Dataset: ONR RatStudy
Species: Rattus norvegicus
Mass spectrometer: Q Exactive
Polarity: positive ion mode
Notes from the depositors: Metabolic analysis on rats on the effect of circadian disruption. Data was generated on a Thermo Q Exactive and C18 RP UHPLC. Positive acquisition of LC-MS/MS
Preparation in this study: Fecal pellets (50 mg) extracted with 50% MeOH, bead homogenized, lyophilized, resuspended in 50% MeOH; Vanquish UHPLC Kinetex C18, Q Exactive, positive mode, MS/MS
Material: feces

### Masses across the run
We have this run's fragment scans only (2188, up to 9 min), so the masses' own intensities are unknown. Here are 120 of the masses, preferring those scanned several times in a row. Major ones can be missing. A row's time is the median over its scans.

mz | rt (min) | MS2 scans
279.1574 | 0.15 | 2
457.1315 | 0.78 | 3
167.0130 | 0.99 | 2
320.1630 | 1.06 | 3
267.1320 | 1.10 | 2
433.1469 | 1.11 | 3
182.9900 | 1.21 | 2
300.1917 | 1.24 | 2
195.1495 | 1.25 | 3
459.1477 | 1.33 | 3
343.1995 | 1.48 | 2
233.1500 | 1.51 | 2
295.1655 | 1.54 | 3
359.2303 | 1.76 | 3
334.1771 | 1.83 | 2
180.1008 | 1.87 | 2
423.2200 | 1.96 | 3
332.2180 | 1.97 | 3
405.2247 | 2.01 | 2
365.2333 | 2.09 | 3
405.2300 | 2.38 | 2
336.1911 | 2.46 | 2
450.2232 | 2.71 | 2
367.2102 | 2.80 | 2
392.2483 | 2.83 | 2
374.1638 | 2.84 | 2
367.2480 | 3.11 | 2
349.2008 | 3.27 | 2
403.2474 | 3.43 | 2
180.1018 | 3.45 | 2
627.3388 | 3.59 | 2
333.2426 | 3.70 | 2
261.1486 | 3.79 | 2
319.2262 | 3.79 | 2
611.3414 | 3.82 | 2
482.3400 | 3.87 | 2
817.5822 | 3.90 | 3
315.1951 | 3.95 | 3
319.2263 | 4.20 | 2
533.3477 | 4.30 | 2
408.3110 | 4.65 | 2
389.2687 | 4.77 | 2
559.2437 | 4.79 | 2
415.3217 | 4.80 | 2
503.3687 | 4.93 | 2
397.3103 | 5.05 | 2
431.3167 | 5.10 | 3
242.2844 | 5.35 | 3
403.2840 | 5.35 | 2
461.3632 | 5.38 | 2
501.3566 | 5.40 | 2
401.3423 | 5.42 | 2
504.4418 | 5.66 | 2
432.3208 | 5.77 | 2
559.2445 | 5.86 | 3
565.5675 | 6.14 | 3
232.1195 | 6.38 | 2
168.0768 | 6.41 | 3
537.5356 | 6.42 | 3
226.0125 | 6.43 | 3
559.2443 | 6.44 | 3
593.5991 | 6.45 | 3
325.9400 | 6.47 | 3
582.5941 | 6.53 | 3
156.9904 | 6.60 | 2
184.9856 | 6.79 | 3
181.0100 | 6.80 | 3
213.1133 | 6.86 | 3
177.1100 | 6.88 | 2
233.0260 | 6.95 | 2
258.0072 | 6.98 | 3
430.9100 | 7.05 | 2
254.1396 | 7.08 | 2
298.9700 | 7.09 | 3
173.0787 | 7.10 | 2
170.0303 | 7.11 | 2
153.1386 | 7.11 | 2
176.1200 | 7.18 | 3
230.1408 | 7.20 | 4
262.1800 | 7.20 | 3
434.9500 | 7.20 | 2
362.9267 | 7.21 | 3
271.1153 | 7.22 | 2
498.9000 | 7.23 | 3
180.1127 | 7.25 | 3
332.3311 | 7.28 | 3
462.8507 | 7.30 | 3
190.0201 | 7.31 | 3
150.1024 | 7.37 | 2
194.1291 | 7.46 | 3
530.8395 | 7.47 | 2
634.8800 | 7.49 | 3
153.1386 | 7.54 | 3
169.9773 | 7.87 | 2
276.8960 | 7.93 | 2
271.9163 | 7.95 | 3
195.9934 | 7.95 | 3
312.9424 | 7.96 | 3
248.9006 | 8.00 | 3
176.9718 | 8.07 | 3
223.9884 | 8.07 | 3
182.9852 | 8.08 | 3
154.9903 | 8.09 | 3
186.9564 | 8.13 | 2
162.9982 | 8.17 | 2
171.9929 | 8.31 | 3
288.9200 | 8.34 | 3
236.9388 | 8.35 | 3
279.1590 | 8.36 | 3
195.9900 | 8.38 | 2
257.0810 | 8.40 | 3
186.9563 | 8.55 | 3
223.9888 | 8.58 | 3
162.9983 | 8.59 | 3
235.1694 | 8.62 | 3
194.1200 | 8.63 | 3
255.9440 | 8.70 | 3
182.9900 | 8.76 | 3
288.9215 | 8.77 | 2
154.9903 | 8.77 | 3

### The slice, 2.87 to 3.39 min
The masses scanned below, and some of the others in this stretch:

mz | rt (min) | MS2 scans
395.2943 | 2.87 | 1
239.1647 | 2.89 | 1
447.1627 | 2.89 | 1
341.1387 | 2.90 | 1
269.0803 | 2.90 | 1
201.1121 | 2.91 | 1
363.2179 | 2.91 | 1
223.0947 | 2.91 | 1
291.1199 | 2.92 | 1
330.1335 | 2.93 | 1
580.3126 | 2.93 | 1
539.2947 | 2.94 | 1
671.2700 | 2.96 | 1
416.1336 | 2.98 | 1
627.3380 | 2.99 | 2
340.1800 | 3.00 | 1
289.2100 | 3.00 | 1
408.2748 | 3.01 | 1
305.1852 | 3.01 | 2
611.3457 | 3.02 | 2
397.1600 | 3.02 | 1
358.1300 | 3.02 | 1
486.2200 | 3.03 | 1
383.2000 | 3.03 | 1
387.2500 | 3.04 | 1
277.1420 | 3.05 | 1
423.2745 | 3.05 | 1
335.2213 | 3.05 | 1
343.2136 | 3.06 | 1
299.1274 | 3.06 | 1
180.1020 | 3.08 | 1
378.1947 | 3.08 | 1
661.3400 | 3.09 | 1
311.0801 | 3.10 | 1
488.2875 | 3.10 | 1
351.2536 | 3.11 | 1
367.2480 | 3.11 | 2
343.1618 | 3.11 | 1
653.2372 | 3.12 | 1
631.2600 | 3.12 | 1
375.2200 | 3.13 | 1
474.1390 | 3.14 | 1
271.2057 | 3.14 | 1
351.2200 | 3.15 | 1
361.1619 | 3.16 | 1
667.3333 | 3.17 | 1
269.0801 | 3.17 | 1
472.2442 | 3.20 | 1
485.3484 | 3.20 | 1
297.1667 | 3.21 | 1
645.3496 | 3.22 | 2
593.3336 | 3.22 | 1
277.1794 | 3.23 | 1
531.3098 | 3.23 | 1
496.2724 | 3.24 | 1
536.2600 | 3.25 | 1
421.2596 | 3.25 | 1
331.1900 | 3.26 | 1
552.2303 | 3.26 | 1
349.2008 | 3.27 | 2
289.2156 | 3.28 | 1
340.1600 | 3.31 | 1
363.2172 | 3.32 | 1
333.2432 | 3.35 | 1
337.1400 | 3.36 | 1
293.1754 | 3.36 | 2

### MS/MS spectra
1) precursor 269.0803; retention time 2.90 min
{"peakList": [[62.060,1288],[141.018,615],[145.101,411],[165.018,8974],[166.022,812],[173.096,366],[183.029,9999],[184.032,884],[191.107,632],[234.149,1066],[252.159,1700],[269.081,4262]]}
Ion formula probably C16H13O4+. Some main peaks are unassigned, so the spectrum may be mixed.

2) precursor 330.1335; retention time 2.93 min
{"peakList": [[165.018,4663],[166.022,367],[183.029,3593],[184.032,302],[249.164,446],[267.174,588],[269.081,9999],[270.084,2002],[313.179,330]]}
Ion formula probably C18H20NO5+.
Fragment ions:
m/z 269.081 C16H13O4+ (C2H7NO lost)
m/z 183.029 C8H7O5+
m/z 165.018 C8H5O4+

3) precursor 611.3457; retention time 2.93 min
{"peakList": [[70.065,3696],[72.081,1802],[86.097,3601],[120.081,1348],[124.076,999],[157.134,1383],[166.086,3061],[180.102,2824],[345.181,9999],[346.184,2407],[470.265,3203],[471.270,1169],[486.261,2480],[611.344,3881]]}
C33H47N4O7+; most likely C33H46N4O7 as [M+H]+. No structure assigned.
Fragment ions:
m/z 611.344 precursor
m/z 486.261 C26H36N3O6+
m/z 470.265 C26H36N3O5+
m/z 345.181 C19H25N2O4+
m/z 180.102 C10H14NO2+
m/z 166.086 C9H12NO2+
m/z 157.134 C8H17N2O+
m/z 124.076 C7H10NO+
m/z 120.081 C8H10N+
m/z 86.097 C5H12N+
m/z 72.081 C4H10N+
m/z 70.065 C4H8N+

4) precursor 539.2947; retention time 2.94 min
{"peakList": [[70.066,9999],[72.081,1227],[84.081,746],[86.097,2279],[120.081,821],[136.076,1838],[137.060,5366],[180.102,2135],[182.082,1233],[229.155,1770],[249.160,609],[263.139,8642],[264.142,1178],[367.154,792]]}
By mass alone: 120.081 C8H10N+, 86.097 C5H12N+, 84.081 C5H10N+, 72.081 C4H10N+, 70.066 C4H8N+. Often a marker: 86.097 (leucine or isoleucine immonium), 70.066 (proline immonium); isomers are possible. No confident formula. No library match.

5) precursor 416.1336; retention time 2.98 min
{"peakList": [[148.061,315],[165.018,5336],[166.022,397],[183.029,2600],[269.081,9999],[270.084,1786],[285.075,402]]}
Ion formula probably C21H22NO8+.
Fragment ions:
m/z 285.075 C16H13O5+
m/z 269.081 C16H13O4+
m/z 183.029 C8H7O5+
m/z 165.018 C8H5O4+

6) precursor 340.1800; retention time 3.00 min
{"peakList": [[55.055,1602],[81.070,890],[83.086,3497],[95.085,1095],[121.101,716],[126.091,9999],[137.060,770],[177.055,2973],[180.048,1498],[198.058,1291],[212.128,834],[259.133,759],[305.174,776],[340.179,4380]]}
By mass alone: 121.101 C9H13+, 95.085 C7H11+, 83.086 C6H11+, 81.070 C6H9+, 55.055 C4H7+. No confident formula. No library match.

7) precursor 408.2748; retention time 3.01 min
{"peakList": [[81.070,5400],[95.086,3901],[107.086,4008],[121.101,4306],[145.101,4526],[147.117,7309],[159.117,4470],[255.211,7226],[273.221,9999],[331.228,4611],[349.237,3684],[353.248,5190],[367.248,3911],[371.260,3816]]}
Ion formula probably C23H38NO5+.
Fragment ions:
m/z 367.248 C21H35O5+ (C2H3N lost)
m/z 349.237 C21H33O4+ (C2H5NO lost)
m/z 331.228 C21H31O3+ (C2H7NO2 lost)
m/z 273.221 C19H29O+
m/z 255.211 C19H27+
m/z 159.117 C12H15+
m/z 147.117 C11H15+
m/z 145.101 C11H13+
m/z 121.101 C9H13+
m/z 107.086 C8H11+
m/z 95.086 C7H11+
m/z 81.070 C6H9+

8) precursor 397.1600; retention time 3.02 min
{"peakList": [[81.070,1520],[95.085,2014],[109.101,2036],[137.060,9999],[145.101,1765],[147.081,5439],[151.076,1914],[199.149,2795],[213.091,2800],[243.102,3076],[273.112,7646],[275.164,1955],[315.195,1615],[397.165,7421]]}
By mass alone: 145.101 C11H13+, 109.101 C8H13+, 95.085 C7H11+, 81.070 C6H9+. Candidate ion formulas, none certain: C18H25N2O8+ 0.34. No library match.

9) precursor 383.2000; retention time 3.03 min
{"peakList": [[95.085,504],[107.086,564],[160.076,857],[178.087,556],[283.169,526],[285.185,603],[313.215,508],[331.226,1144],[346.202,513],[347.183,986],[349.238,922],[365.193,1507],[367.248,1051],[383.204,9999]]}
By mass alone: 107.086 C8H11+, 95.085 C7H11+. No confident formula. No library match.

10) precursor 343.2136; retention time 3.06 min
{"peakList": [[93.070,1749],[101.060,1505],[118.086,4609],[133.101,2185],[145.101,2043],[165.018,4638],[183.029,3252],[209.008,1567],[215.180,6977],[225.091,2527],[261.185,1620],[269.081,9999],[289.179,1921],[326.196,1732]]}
Ion formula probably C18H31O6+. A better scan would help confirm this.
Fragment ions:
m/z 289.179 C18H25O3+ (3 H2O lost)
m/z 261.185 C17H25O2+
m/z 215.180 C16H23+
m/z 183.029 C8H7O5+
m/z 165.018 C8H5O4+
m/z 145.101 C11H13+
m/z 133.101 C10H13+
m/z 101.060 C5H9O2+
m/z 93.070 C7H9+

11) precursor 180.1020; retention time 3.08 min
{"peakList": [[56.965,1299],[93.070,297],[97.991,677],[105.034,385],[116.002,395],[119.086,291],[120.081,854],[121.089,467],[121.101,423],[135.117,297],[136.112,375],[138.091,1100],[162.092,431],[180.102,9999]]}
C10H14NO2+; most likely C10H13NO2 as [M+H]+. No structure assigned. A better scan would help confirm this.
Fragment ions:
m/z 180.102 precursor
m/z 162.092 C10H12NO+ (H2O lost)
m/z 138.091 C8H12NO+ (C2H2O lost)
m/z 136.112 C9H14N+ (CO2 lost)
m/z 121.101 C9H13+ (CHNO2 lost)
m/z 121.089 C8H11N+•
m/z 120.081 C8H10N+ (C2H4O2 lost)
m/z 119.086 C9H11+ (CH3NO2 lost)
m/z 105.034 C7H5O+ (C3H9NO lost)
m/z 93.070 C7H9+ (C3H5NO2 lost)

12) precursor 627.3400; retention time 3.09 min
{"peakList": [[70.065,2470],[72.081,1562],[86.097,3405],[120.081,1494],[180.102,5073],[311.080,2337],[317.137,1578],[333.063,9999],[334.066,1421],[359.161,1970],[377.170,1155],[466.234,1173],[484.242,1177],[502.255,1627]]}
Ion formula probably C33H47N4O8+.
Fragment ions:
m/z 502.255 C26H36N3O7+
m/z 484.242 C26H34N3O6+
m/z 466.234 C26H32N3O5+
m/z 377.170 C19H25N2O6+
m/z 359.161 C19H23N2O5+
m/z 311.080 C20H11N2O2+
m/z 180.102 C10H14NO2+
m/z 120.081 C8H10N+
m/z 86.097 C5H12N+
m/z 72.081 C4H10N+
m/z 70.065 C4H8N+

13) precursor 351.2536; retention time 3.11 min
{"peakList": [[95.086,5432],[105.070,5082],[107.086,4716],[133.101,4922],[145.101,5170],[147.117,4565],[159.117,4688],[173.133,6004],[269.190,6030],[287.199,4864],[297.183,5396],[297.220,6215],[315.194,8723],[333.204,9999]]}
C21H35O4+; most likely C21H34O4 as [M+H]+. No structure assigned.
Fragment ions:
m/z 287.199 C19H27O2+
m/z 269.190 C19H25O+
m/z 173.133 C13H17+
m/z 159.117 C12H15+
m/z 147.117 C11H15+
m/z 145.101 C11H13+
m/z 133.101 C10H13+
m/z 107.086 C8H11+
m/z 105.070 C8H9+
m/z 95.086 C7H11+

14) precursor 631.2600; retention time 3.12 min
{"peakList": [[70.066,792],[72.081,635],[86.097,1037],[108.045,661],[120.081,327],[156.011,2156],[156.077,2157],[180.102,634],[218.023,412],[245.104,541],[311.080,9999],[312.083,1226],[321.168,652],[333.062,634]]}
By mass alone: 86.097 C5H12N+, 72.081 C4H10N+, 70.066 C4H8N+. No confident formula. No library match.

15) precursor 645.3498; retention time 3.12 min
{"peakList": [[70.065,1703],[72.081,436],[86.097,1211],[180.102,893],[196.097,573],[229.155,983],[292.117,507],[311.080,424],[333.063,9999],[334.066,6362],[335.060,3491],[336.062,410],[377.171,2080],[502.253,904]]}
Ion formula probably C33H49N4O9+. A better scan would help confirm this.
Fragment ions:
m/z 502.253 C26H36N3O7+
m/z 377.171 C19H25N2O6+
m/z 333.063 C17H9N4O4+
m/z 311.080 C20H11N2O2+
m/z 292.117 C15H18NO5+
m/z 229.155 C11H21N2O3+
m/z 196.097 C10H14NO3+
m/z 180.102 C10H14NO2+
m/z 86.097 C5H12N+
m/z 72.081 C4H10N+
m/z 70.065 C4H8N+

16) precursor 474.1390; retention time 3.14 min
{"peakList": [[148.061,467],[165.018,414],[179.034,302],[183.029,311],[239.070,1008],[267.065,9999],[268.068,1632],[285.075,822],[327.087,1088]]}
Ion formula probably C23H24NO10+.
Fragment ions:
m/z 327.087 C18H15O6+
m/z 285.075 C16H13O5+
m/z 267.065 C16H11O4+
m/z 239.070 C15H11O3+
m/z 165.018 C8H5O4+
m/z 148.061 C5H10NO4+

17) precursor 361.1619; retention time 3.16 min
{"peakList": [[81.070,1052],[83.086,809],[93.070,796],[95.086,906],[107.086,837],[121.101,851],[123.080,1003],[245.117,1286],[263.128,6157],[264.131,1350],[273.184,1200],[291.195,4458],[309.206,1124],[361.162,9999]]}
Ion formula probably C18H26NaO6+.
Fragment ions:
m/z 361.162 precursor
m/z 263.128 C15H19O4+ (C3H7NaO2 lost)
m/z 245.117 C15H17O3+
m/z 123.080 C8H11O+
m/z 121.101 C9H13+
m/z 107.086 C8H11+
m/z 95.086 C7H11+
m/z 93.070 C7H9+
m/z 83.086 C6H11+
m/z 81.070 C6H9+

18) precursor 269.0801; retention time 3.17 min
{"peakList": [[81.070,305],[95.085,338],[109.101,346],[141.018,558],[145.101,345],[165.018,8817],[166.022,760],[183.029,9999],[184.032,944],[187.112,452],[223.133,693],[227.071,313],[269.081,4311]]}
Ion formula probably C16H13O4+.

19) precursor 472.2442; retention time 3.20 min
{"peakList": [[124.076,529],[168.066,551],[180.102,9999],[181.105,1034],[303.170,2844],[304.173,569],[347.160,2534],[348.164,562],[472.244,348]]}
Ion formula probably C25H34N3O6+. This ion alone may not settle the call.
Fragment ions:
m/z 472.244 precursor
m/z 347.160 C18H23N2O5+
m/z 303.170 C17H23N2O3+
m/z 180.102 C10H14NO2+
m/z 168.066 C8H10NO3+
m/z 124.076 C7H10NO+

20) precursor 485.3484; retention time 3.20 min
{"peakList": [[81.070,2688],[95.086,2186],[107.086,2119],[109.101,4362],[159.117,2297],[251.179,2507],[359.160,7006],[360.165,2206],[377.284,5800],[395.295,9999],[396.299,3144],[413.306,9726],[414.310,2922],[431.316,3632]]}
Losses from the precursor: 3 H2O to 431.316. By mass alone: 159.117 C12H15+, 109.101 C8H13+, 107.086 C8H11+, 95.086 C7H11+, 81.070 C6H9+. No confident formula. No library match.

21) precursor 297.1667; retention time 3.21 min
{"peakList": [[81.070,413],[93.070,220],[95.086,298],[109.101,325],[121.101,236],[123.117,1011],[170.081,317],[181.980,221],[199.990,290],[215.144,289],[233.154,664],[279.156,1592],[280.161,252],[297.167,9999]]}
Ion formula probably C14H26NaO5+. A better scan would help confirm this.
Fragment ions:
m/z 297.167 precursor
m/z 279.156 C14H24NaO4+ (H2O lost)
m/z 123.117 C9H15+
m/z 121.101 C9H13+
m/z 109.101 C8H13+
m/z 95.086 C7H11+
m/z 93.070 C7H9+
m/z 81.070 C6H9+

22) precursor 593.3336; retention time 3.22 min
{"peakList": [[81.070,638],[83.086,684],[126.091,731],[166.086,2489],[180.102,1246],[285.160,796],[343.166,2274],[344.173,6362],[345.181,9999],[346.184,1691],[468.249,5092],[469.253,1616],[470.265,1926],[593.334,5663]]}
[M+H]+ of C33H44N4O6; best candidate, uncertain: Urobilinogen, CCC1=C(C)C(Cc2[nH]c(Cc3[nH]c(CC4NC(=O)C(C)=C4CC)c(C)c3CCC(=O)O)c(CCC(=O)O)c2C)NC1=O.
Structure candidates for C33H44N4O6 [M+H]+, most likely first:
Urobilinogen, CCC1=C(C)C(Cc2[nH]c(Cc3[nH]c(CC4NC(=O)C(C)=C4CC)c(C)c3CCC(=O)O)c(CCC(=O)O)c2C)NC1=O (53%)
other (47%)
Fragment ions:
m/z 593.334 precursor
m/z 470.265 C26H36N3O5+
m/z 468.249 C26H34N3O5+
m/z 345.181 C19H25N2O4+
m/z 344.173 C19H24N2O4+•
m/z 343.166 C19H23N2O4+
m/z 285.160 C17H21N2O2+
m/z 180.102 C10H14NO2+
m/z 166.086 C9H12NO2+
m/z 126.091 C7H12NO+
m/z 83.086 C6H11+
m/z 81.070 C6H9+

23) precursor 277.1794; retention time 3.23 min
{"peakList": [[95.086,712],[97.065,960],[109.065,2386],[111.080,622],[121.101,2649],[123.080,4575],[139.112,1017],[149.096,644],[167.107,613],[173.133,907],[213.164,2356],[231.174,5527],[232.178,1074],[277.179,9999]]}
[M+H]+ of C17H24O3; best candidate, uncertain: 13-Keto-8(14)-Podocarpen-18-oic acid, CC1(C(=O)O)CCCC2(C)C3CCC(=O)C=C3CCC12.
Structure candidates for C17H24O3 [M+H]+, most likely first:
13-Keto-8(14)-Podocarpen-18-oic acid, CC1(C(=O)O)CCCC2(C)C3CCC(=O)C=C3CCC12 (61%)
CC1(C(=O)O)CCC2C(CCC3=CC(=O)CCC32C)C1 (4%)
CC(C)=C1CC(C)(C(=O)O)C23CCCC12CC(=O)CC3 (3%)
other (32%)
Fragment ions:
m/z 277.179 precursor
m/z 231.174 C16H23O+ (CH2O2 lost)
m/z 213.164 C16H21+ (CH2O2 + H2O lost)
m/z 173.133 C13H17+
m/z 167.107 C10H15O2+
m/z 149.096 C10H13O+
m/z 139.112 C9H15O+
m/z 123.080 C8H11O+
m/z 121.101 C9H13+
m/z 111.080 C7H11O+
m/z 109.065 C7H9O+
m/z 97.065 C6H9O+
m/z 95.086 C7H11+

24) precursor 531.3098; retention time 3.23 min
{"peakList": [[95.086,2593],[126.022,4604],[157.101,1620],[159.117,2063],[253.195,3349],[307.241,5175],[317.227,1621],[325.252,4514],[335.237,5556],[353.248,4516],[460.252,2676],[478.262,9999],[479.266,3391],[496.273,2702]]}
[M+NH4]+ of C26H43NO7S; best candidate, uncertain: CC(C=CC(=O)NCCS(=O)(=O)O)C1CCC2C3C(O)C(O)C4CC(O)CCC4(C)C3CCC12C. Likely class: Steroids and steroid derivatives.
Structure candidates for C26H43NO7S [M+NH4]+, most likely first:
CC(C=CC(=O)NCCS(=O)(=O)O)C1CCC2C3C(O)C(O)C4CC(O)CCC4(C)C3CCC12C (60%)
other (40%)
Fragment ions:
m/z 496.273 C26H42NO6S+ (H2O + NH3 lost)
m/z 478.262 C26H40NO5S+ (2 H2O + NH3 lost)
m/z 460.252 C26H38NO4S+
m/z 325.252 C23H33O+
m/z 253.195 C19H25+
m/z 159.117 C12H15+
m/z 157.101 C12H13+
m/z 126.022 C2H8NO3S+
m/z 95.086 C7H11+

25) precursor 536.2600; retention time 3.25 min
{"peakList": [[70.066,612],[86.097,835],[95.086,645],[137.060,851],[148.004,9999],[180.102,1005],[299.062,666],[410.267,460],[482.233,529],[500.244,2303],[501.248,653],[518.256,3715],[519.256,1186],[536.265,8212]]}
By mass alone: 95.086 C7H11+, 86.097 C5H12N+, 70.066 C4H8N+. No confident formula. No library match.

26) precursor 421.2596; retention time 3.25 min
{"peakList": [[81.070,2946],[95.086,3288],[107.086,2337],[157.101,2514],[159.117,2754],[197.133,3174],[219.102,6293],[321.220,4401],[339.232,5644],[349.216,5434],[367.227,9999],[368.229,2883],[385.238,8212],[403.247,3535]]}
Losses from the precursor: 2 H2O to 385.238, 3 H2O to 367.227. By mass alone: 159.117 C12H15+, 157.101 C12H13+, 107.086 C8H11+, 95.086 C7H11+, 81.070 C6H9+. No confident formula. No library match.

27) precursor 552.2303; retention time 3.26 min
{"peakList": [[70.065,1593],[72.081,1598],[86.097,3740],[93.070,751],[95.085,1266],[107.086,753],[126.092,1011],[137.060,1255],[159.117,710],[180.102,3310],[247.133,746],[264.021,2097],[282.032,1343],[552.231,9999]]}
By mass alone: 159.117 C12H15+, 126.092 C7H12NO+, 107.086 C8H11+, 95.085 C7H11+, 93.070 C7H9+, 86.097 C5H12N+, 72.081 C4H10N+, 70.065 C4H8N+. Often a marker: 86.097 (leucine or isoleucine immonium), 70.065 (proline immonium); isomers are possible. No confident formula. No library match.

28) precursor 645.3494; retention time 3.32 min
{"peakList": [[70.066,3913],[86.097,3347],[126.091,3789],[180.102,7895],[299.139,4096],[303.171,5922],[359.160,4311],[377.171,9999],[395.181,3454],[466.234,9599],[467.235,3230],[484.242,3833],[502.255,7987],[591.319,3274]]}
C33H49N4O9+; most likely C33H48N4O9 as [M+H]+. No structure assigned.
Fragment ions:
m/z 591.319 C33H43N4O6+ (3 H2O lost)
m/z 502.255 C26H36N3O7+
m/z 466.234 C26H32N3O5+
m/z 395.181 C19H27N2O7+
m/z 377.171 C19H25N2O6+
m/z 359.160 C19H23N2O5+
m/z 303.171 C17H23N2O3+
m/z 299.139 C17H19N2O3+
m/z 180.102 C10H14NO2+
m/z 126.091 C7H12NO+
m/z 86.097 C5H12N+
m/z 70.066 C4H8N+

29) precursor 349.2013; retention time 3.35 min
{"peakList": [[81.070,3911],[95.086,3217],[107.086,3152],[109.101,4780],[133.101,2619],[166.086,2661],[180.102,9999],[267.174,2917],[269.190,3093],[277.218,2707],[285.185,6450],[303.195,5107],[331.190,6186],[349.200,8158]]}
C20H29O5+; most likely C20H28O5 as [M+H]+. No structure assigned.
Fragment ions:
m/z 349.200 precursor
m/z 331.190 C20H27O4+ (H2O lost)
m/z 303.195 C19H27O3+ (CH2O2 lost)
m/z 285.185 C19H25O2+ (CH2O2 + H2O lost)
m/z 277.218 C18H29O2+ (C2O3 lost)
m/z 269.190 C19H25O+ (CH4O4 lost)
m/z 267.174 C19H23O+
m/z 133.101 C10H13+
m/z 109.101 C8H13+
m/z 107.086 C8H11+
m/z 95.086 C7H11+
m/z 81.070 C6H9+

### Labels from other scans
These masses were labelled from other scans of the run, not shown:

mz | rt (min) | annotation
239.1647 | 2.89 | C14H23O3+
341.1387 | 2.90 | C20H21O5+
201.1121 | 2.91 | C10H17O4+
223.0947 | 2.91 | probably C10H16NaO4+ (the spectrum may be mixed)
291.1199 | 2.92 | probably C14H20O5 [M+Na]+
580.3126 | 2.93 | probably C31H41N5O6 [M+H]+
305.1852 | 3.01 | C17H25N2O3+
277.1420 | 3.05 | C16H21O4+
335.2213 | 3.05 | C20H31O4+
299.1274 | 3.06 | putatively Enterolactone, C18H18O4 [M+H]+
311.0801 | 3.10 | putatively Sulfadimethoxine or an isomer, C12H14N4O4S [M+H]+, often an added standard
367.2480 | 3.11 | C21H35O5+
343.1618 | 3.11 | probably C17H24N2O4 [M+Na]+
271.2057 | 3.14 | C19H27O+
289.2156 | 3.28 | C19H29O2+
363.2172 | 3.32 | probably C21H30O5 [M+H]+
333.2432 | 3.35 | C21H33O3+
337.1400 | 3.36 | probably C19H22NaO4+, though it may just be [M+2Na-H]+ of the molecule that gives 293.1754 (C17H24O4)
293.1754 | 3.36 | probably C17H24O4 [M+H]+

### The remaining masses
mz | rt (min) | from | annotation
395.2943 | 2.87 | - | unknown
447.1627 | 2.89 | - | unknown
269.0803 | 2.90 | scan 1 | tentatively C16H13O4+ (the spectrum may be mixed)
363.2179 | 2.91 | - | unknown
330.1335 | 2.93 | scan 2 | tentatively C18H20NO5+
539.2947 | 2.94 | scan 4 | unknown
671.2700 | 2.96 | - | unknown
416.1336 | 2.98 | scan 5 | tentatively C21H22NO8+
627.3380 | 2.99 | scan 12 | tentatively C33H47N4O8+
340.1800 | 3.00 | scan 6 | unknown
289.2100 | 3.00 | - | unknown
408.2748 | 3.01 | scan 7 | tentatively C23H38NO5+
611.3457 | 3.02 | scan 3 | probably C33H46N4O7 [M+H]+
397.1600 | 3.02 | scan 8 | unknown
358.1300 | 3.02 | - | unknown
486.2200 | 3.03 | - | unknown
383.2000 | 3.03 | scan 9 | unknown
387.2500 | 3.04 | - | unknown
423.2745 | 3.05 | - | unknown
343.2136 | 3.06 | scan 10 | tentatively C18H31O6+
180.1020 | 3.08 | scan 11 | probably C10H13NO2 [M+H]+
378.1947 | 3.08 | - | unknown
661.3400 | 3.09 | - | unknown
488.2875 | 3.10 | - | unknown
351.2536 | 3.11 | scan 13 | probably C21H34O4 [M+H]+
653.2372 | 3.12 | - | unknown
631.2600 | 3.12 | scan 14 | unknown
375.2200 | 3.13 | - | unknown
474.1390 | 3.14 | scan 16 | tentatively C23H24NO10+
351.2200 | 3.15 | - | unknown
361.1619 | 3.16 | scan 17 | tentatively C18H26NaO6+
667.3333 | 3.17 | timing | probably [M+Na]+ of the molecule that gives 645.3496 (C33H48N4O9)
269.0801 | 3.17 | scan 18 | tentatively C16H13O4+
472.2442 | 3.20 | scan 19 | tentatively C25H34N3O6+
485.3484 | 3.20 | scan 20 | unknown
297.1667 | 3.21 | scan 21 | tentatively C14H26NaO5+
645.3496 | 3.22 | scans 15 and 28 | probably C33H48N4O9 [M+H]+
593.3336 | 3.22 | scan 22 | tentatively Urobilinogen, C33H44N4O6 [M+H]+
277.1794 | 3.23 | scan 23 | tentatively 13-Keto-8(14)-Podocarpen-18-oic acid, C17H24O3 [M+H]+
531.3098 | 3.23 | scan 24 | tentatively CC(C=CC(=O)NCCS(=O)(=O)O)C1CCC2C3C(O)C(O)C4CC(O)CCC4(C)C3CCC12C, C26H43NO7S [M+NH4]+
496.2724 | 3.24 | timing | probably [M+H-H2O]+ of the molecule that gives 531.3098 (C26H43NO7S)
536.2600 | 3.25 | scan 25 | unknown
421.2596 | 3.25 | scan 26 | unknown
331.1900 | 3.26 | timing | probably [M+H-H2O]+ of the molecule that gives 349.2008 (C20H28O5)
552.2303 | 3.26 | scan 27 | unknown
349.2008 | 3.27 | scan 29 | probably C20H28O5 [M+H]+
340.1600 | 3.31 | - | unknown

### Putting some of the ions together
- At 3.22 min, 2 masses probably come from one molecule, C33H48N4O9: 645.3496 [M+H]+ and 667.3333 [M+Na]+.
- At 3.23 min, 2 masses probably come from one molecule, tentatively CC(C=CC(=O)NCCS(=O)(=O)O)C1CCC2C3C(O)C(O)C4CC(O)CCC4(C)C3CCC12C (C26H43NO7S): 531.3098 [M+NH4]+ and 496.2724 [M+H-H2O]+.
- At 3.27 min, 2 masses probably come from one molecule, C20H28O5: 349.2008 [M+H]+ and 331.1900 [M+H-H2O]+.